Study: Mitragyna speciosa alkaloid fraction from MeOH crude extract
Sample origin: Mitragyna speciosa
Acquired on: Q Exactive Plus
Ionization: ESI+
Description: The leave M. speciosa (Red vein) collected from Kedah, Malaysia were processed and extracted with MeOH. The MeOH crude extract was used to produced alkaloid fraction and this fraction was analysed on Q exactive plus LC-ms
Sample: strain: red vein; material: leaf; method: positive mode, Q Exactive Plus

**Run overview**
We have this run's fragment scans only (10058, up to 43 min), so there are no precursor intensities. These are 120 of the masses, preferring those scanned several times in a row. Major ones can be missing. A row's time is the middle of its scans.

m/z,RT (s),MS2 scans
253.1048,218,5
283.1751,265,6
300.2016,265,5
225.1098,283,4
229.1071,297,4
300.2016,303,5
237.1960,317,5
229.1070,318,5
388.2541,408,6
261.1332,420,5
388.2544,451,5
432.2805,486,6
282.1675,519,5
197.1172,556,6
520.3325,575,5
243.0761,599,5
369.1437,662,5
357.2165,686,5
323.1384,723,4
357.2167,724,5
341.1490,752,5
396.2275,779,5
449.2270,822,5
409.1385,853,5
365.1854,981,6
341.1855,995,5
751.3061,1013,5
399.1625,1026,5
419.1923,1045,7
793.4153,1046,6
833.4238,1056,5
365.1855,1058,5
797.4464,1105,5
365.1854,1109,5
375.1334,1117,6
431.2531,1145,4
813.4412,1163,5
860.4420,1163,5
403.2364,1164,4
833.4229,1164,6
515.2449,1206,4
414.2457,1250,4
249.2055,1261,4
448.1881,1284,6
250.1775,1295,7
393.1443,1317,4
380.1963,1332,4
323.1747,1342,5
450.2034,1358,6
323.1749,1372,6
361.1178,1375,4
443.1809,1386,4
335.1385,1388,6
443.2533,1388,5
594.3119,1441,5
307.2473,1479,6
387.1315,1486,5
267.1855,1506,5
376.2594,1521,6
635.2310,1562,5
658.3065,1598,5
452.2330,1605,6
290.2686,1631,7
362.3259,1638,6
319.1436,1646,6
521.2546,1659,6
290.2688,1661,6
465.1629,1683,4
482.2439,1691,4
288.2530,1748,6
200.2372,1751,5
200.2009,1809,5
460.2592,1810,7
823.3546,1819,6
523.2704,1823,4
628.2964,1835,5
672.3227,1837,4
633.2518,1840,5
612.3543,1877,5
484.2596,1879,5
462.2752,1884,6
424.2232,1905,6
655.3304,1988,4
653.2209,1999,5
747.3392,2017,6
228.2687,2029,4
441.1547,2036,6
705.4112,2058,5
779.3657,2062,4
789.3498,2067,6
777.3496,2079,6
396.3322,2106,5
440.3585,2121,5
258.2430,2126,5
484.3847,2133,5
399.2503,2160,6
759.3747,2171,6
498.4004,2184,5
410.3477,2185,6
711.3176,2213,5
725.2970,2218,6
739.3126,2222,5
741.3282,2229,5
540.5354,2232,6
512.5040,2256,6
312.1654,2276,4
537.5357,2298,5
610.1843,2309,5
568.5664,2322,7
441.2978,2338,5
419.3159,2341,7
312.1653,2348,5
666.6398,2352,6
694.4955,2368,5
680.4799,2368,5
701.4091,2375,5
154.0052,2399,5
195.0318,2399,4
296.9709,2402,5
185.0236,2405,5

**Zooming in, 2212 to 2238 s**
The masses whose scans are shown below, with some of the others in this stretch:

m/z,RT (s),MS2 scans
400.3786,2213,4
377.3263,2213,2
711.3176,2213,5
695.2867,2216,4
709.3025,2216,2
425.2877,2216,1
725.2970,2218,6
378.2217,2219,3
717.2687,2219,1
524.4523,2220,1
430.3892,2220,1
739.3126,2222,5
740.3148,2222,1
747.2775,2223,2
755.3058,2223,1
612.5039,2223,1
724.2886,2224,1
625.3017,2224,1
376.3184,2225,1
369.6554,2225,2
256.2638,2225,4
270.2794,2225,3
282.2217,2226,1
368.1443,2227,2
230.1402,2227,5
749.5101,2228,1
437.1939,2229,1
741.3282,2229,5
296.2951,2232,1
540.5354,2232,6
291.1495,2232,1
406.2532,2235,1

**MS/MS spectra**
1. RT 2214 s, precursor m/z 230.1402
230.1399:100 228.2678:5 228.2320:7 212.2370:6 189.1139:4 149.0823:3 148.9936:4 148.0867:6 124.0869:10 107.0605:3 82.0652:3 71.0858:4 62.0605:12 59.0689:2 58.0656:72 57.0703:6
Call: Best ion formula, uncertain: C12H16N5+.
Peak formulas, by exact mass:
- 57.0703 = C4H9+
- 58.0656 = C3H8N+
- 71.0858 = C5H11+
- 124.0869 = C6H10N3+
- 148.0867 = C8H10N3+ (C4H6N2 lost)
- 149.0823 = C7H9N4+ (C5H7N lost)
- 189.1139 = C10H13N4+ (C2H3N lost)
- 230.1399 = precursor
Candidates for C12H15N5 [M+H]+, with the chance of each:
- Cc1cc(C)nc(Nc2nc(C)cc(C)n2)n1 (13%)
- Cc1cc(Nc2cc(C)nc(C)n2)nc(C)n1 (13%)
- Cc1cc(Nc2nc(C)cc(C)n2)nc(C)n1 (in silico) (4%)
- other (70%)

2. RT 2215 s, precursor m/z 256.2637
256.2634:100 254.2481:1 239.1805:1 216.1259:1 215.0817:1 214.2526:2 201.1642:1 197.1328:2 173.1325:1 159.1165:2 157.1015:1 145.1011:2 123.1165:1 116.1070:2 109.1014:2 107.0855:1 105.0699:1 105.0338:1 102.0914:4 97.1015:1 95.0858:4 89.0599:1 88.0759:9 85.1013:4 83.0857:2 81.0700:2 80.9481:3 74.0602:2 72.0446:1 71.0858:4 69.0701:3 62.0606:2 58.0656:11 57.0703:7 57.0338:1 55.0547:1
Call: Ion C16H34NO+, likely [M+H]+ of C16H33NO; structure open.
Peak formulas, by exact mass:
- 55.0547 = C4H7+
- 57.0338 = C3H5O+
- 57.0703 = C4H9+
- 58.0656 = C3H8N+
- 62.0606 = C2H8NO+
- 69.0701 = C5H9+
- 71.0858 = C5H11+
- 72.0446 = C3H6NO+
- 74.0602 = C3H8NO+
- 81.0700 = C6H9+
- 83.0857 = C6H11+
- 85.1013 = C6H13+
- 88.0759 = C4H10NO+
- 95.0858 = C7H11+
- 97.1015 = C7H13+
- 102.0914 = C5H12NO+
- 107.0855 = C8H11+
- 109.1014 = C8H13+
- 116.1070 = C6H14NO+
- 123.1165 = C9H15+
- 214.2526 = C14H32N+ (C2H2O lost)
- 256.2634 = precursor
Candidates for C16H33NO [M+H]+, with the chance of each:
- Palmitamide, CCCCCCCCCCCCCCCC(N)=O (29%)
- N,N-dimethyltetradecanamide, CCCCCCCCCCCCCC(=O)N(C)C (3%)
- other (68%)

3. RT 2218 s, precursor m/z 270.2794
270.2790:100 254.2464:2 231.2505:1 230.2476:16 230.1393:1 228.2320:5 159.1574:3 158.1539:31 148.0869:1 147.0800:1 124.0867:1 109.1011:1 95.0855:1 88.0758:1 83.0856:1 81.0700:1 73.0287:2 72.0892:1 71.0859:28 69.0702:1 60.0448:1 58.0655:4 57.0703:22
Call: Ion C17H36NO+, likely [M+H]+ of C17H35NO; structure open.
Peak formulas, by exact mass:
- 57.0703 = C4H9+
- 58.0655 = C3H8N+
- 69.0702 = C5H9+
- 71.0859 = C5H11+
- 109.1011 = C8H13+
- 158.1539 = C9H20NO+
- 228.2320 = C14H30NO+ (C3H6 lost)
- 230.2476 = C14H32NO+ (C3H4 lost)
- 270.2790 = precursor
Candidates for C17H35NO [M+H]+, with the chance of each:
- N,N-bis(2-ethylhexyl)formamide, CCCCC(CC)CN(C=O)CC(CC)CCCC (28%)
- N,N-dioctylformamide, CCCCCCCCN(C=O)CCCCCCCC (6%)
- N-octylnonanamide, CCCCCCCCNC(=O)CCCCCCCC (4%)
- other (62%)

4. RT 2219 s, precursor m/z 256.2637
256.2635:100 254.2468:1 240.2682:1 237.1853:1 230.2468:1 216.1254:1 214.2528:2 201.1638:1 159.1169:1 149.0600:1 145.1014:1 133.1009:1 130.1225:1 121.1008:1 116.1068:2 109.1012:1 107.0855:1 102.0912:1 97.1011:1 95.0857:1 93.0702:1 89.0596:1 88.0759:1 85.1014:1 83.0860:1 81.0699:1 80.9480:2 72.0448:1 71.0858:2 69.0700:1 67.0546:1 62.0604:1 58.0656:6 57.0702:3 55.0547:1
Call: Ion formula C16H34NO+; adduct and structure open.
Peak formulas, by exact mass:
- 55.0547 = C4H7+
- 57.0702 = C4H9+
- 58.0656 = C3H8N+
- 62.0604 = C2H8NO+
- 67.0546 = C5H7+
- 69.0700 = C5H9+
- 71.0858 = C5H11+
- 72.0448 = C3H6NO+
- 81.0699 = C6H9+
- 83.0860 = C6H11+
- 85.1014 = C6H13+
- 88.0759 = C4H10NO+
- 93.0702 = C7H9+
- 95.0857 = C7H11+
- 97.1011 = C7H13+
- 102.0912 = C5H12NO+
- 107.0855 = C8H11+
- 109.1012 = C8H13+
- 116.1068 = C6H14NO+
- 121.1008 = C9H13+
- 130.1225 = C7H16NO+
- 214.2528 = C14H32N+ (C2H2O lost)
- 230.2468 = C14H32NO+ (C2H2 lost)
- 256.2635 = precursor

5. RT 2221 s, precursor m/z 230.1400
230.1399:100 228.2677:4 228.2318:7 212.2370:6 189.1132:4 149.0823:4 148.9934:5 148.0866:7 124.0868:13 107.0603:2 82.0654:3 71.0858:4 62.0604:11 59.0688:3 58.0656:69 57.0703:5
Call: Best ion formula, uncertain: C12H16N5+.
Peak formulas, by exact mass:
- 57.0703 = C4H9+
- 58.0656 = C3H8N+
- 71.0858 = C5H11+
- 82.0654 = C5H8N+
- 124.0868 = C6H10N3+
- 148.0866 = C8H10N3+ (C4H6N2 lost)
- 149.0823 = C7H9N4+ (C5H7N lost)
- 189.1132 = C10H13N4+ (C2H3N lost)
- 230.1399 = precursor
Candidates for C12H15N5 [M+H]+, with the chance of each:
- Cc1cc(C)nc(Nc2nc(C)cc(C)n2)n1 (13%)
- Cc1cc(Nc2cc(C)nc(C)n2)nc(C)n1 (13%)
- Cc1cc(Nc2nc(C)cc(C)n2)nc(C)n1 (in silico) (4%)
- other (70%)

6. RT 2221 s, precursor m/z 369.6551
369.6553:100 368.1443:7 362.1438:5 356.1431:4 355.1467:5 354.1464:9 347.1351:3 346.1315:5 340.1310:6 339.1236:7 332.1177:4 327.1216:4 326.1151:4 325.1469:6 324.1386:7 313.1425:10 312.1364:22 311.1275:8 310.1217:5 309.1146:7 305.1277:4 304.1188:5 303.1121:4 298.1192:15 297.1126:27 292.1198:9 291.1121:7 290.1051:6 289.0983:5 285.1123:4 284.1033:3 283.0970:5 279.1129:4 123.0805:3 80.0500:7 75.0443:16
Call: Fragments with one fitting formula: 80.0500 C5H6N+, 75.0443 C3H7O2+.

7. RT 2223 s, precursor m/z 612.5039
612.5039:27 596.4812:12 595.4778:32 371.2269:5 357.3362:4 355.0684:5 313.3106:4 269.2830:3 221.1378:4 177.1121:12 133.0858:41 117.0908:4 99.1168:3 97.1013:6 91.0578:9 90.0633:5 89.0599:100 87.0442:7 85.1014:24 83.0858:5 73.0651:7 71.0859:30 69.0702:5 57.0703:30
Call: Tentatively CCCCCCCCCCCCCCCCOCCOCCOCCOCCOCCOCCOCCOCCO or a related isomer (C32H66O9, [M+NH4]+).
Peak formulas, by exact mass:
- 57.0703 = C4H9+
- 69.0702 = C5H9+
- 71.0859 = C5H11+
- 73.0651 = C4H9O+
- 83.0858 = C6H11+
- 85.1014 = C6H13+
- 87.0442 = C4H7O2+
- 97.1013 = C7H13+
- 313.3106 = C20H41O2+
- 371.2269 = C16H35O9+
- 595.4778 = C32H67O9+ (NH3 lost)
- 612.5039 = precursor

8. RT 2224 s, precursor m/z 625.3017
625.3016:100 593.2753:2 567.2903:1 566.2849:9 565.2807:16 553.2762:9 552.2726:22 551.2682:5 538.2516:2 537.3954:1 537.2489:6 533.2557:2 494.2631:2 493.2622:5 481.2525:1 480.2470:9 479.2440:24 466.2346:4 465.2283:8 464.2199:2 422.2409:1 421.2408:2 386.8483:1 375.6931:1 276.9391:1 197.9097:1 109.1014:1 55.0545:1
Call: Ion C36H41N4O6+, likely [M+H]+ of C36H40N4O6; structure open.
Peak formulas, by exact mass:
- 109.1014 = C8H13+
- 466.2346 = C26H32N3O5+
- 479.2440 = C30H31N4O2+
- 493.2622 = C31H33N4O2+
- 533.2557 = C33H33N4O3+ (C3H8O3 lost)
- 537.2489 = C32H33N4O4+ (C4H8O2 lost)
- 551.2682 = C33H35N4O4+ (C3H6O2 lost)
- 552.2726 = C35H38NO5+ (CH3N3O lost)
- 565.2807 = C34H37N4O4+ (C2H4O2 lost)
- 593.2753 = C35H37N4O5+ (CH4O lost)
- 625.3016 = precursor
Candidates for C36H40N4O6 [M+H]+, with the chance of each:
- COC(=O)CCC1=C(C)c2cc3[nH]c(cc3C)cc3[nH]c(cc4nc(cc1n2)C(CCC(=O)OC)=C4C)c(CCC(=O)OC)c3C (10%)
- COC(=O)CCC1=C(C)c2cc3[nH]c(cc4[nH]c(cc5nc(cc1n2)C(CCC(=O)OC)=C5C)c(=C(C)O)c4C)c(=C(C)O)c3C (3%)
- other (87%)

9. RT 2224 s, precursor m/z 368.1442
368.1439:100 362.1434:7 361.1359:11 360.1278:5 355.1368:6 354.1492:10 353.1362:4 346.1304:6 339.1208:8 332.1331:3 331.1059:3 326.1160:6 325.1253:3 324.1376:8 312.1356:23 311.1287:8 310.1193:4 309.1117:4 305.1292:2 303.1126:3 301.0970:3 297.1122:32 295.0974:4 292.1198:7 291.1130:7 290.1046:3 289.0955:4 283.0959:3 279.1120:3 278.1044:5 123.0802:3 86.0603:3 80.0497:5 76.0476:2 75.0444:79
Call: Fragments with one fitting formula: 80.0497 C5H6N+, 75.0444 C3H7O2+.

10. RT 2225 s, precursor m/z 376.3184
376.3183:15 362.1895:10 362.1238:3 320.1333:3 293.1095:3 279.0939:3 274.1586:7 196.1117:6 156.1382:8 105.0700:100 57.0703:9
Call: Fragments with one fitting formula: 105.0700 C8H9+, 57.0703 C4H9+.

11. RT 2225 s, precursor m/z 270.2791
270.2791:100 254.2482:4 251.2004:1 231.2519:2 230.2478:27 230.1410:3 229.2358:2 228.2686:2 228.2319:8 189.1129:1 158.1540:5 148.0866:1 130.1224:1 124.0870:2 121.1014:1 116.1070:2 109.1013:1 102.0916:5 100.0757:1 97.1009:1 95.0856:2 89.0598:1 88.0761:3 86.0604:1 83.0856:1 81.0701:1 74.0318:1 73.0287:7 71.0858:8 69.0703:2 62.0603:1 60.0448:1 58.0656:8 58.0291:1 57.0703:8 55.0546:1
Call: Best ion formula, uncertain: C17H36NO+.
Peak formulas, by exact mass:
- 55.0546 = C4H7+
- 57.0703 = C4H9+
- 58.0656 = C3H8N+
- 60.0448 = C2H6NO+
- 62.0603 = C2H8NO+
- 69.0703 = C5H9+
- 71.0858 = C5H11+
- 81.0701 = C6H9+
- 83.0856 = C6H11+
- 86.0604 = C4H8NO+
- 88.0761 = C4H10NO+
- 95.0856 = C7H11+
- 97.1009 = C7H13+
- 100.0757 = C5H10NO+
- 102.0916 = C5H12NO+
- 109.1013 = C8H13+
- 116.1070 = C6H14NO+
- 158.1540 = C9H20NO+
- 228.2319 = C14H30NO+ (C3H6 lost)
- 228.2686 = C15H34N+ (C2H2O lost)
- 230.2478 = C14H32NO+ (C3H4 lost)
- 254.2482 = C16H32NO+ (CH4 lost)
- 270.2791 = precursor

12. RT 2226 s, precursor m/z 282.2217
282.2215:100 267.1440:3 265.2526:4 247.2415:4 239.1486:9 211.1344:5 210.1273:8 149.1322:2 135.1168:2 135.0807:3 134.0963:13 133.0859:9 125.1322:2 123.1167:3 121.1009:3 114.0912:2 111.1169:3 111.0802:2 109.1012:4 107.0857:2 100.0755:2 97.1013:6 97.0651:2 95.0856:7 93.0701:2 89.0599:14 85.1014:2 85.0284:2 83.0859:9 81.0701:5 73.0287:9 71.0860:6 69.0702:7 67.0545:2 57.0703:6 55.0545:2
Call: Fragments with one fitting formula: 149.1322 C11H17+, 135.1168 C10H15+, 134.0963 C9H12N+, 125.1322 C9H17+, 123.1167 C9H15+, 121.1009 C9H13+, 111.1169 C8H15+, 109.1012 C8H13+, 107.0857 C8H11+, 97.1013 C7H13+, 95.0856 C7H11+, 93.0701 C7H9+, 85.1014 C6H13+, 83.0859 C6H11+, 81.0701 C6H9+, 73.0287 C3H5O2+, 71.0860 C5H11+, 69.0702 C5H9+, 67.0545 C5H7+, 57.0703 C4H9+, 55.0545 C4H7+.

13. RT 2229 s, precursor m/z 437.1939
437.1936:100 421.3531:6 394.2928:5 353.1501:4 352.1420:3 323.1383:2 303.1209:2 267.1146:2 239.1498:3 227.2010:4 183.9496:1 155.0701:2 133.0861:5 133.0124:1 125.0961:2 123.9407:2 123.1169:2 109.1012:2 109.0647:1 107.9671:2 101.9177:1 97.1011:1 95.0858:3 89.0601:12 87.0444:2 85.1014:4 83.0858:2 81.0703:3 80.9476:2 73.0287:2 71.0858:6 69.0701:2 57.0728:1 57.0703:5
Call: Best ion formula, uncertain: C24H30NaO6+.
Peak formulas, by exact mass:
- 57.0703 = C4H9+
- 69.0701 = C5H9+
- 71.0858 = C5H11+
- 73.0287 = C3H5O2+
- 81.0703 = C6H9+
- 83.0858 = C6H11+
- 85.1014 = C6H13+
- 87.0444 = C4H7O2+
- 95.0858 = C7H11+
- 97.1011 = C7H13+
- 109.0647 = C7H9O+
- 109.1012 = C8H13+
- 123.1169 = C9H15+
- 125.0961 = C8H13O+
- 133.0124 = C4H5O5+
- 155.0701 = C8H11O3+
- 239.1498 = C10H23O6+
- 303.1209 = C15H20NaO5+
- 437.1936 = precursor

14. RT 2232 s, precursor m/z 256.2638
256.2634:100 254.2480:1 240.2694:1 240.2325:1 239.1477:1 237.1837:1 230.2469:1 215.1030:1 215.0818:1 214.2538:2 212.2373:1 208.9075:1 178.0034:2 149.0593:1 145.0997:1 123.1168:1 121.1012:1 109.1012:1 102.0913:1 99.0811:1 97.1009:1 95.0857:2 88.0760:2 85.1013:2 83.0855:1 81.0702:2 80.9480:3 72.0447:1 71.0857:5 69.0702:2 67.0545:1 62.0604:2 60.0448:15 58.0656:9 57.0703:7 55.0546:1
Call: Ion formula C16H34NO+; adduct and structure open.
Peak formulas, by exact mass:
- 55.0546 = C4H7+
- 57.0703 = C4H9+
- 58.0656 = C3H8N+
- 60.0448 = C2H6NO+
- 62.0604 = C2H8NO+
- 67.0545 = C5H7+
- 69.0702 = C5H9+
- 71.0857 = C5H11+
- 72.0447 = C3H6NO+
- 81.0702 = C6H9+
- 83.0855 = C6H11+
- 85.1013 = C6H13+
- 88.0760 = C4H10NO+
- 95.0857 = C7H11+
- 97.1009 = C7H13+
- 99.0811 = C6H11O+
- 102.0913 = C5H12NO+
- 109.1012 = C8H13+
- 121.1012 = C9H13+
- 123.1168 = C9H15+
- 212.2373 = C14H30N+ (C2H4O lost)
- 214.2538 = C14H32N+ (C2H2O lost)
- 230.2469 = C14H32NO+ (C2H2 lost)
- 240.2325 = C15H30NO+ (CH4 lost)
- 256.2634 = precursor

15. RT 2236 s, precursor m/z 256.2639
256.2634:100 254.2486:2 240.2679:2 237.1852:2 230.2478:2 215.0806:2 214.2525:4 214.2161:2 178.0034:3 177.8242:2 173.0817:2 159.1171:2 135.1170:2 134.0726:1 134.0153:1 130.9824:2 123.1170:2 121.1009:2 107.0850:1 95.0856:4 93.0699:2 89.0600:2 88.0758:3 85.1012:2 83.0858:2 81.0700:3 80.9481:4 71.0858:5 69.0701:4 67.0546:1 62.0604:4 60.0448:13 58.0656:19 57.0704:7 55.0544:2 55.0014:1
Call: Ion formula C16H34NO+; adduct and structure open.
Peak formulas, by exact mass:
- 55.0544 = C4H7+
- 57.0704 = C4H9+
- 58.0656 = C3H8N+
- 60.0448 = C2H6NO+
- 62.0604 = C2H8NO+
- 67.0546 = C5H7+
- 69.0701 = C5H9+
- 71.0858 = C5H11+
- 81.0700 = C6H9+
- 83.0858 = C6H11+
- 85.1012 = C6H13+
- 88.0758 = C4H10NO+
- 93.0699 = C7H9+
- 95.0856 = C7H11+
- 107.0850 = C8H11+
- 121.1009 = C9H13+
- 123.1170 = C9H15+
- 135.1170 = C10H15+
- 214.2161 = C13H28NO+ (C3H6 lost)
- 214.2525 = C14H32N+ (C2H2O lost)
- 230.2478 = C14H32NO+ (C2H2 lost)
- 256.2634 = precursor

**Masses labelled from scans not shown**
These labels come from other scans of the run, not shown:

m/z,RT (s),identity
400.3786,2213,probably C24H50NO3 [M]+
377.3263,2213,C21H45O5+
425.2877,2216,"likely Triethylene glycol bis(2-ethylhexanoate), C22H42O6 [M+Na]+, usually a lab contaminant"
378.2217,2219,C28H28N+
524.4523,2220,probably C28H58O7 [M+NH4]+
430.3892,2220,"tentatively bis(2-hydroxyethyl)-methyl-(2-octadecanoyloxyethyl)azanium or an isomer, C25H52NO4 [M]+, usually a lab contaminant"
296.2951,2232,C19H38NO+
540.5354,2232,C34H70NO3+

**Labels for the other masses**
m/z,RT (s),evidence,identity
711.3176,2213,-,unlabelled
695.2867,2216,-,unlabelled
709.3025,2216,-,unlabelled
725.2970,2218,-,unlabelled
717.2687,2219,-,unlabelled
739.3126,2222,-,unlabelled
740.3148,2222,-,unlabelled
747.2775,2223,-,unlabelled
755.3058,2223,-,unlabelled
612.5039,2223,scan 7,"tentatively CCCCCCCCCCCCCCCCOCCOCCOCCOCCOCCOCCOCCOCCO or an isomer, C32H66O9 [M+NH4]+, usually a lab contaminant"
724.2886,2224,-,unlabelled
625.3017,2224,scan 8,probably C36H40N4O6 [M+H]+
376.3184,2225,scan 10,unlabelled
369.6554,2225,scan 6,unlabelled
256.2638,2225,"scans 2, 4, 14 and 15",probably C16H33NO [M+H]+
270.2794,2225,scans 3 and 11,probably C17H35NO [M+H]+
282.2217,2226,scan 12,unlabelled
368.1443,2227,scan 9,unlabelled
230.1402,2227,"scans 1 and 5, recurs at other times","tentatively C12H16N5+ (perhaps background, or a peak's tail)"
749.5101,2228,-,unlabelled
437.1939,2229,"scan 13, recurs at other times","tentatively C24H30NaO6+ (perhaps background, or a peak's tail)"
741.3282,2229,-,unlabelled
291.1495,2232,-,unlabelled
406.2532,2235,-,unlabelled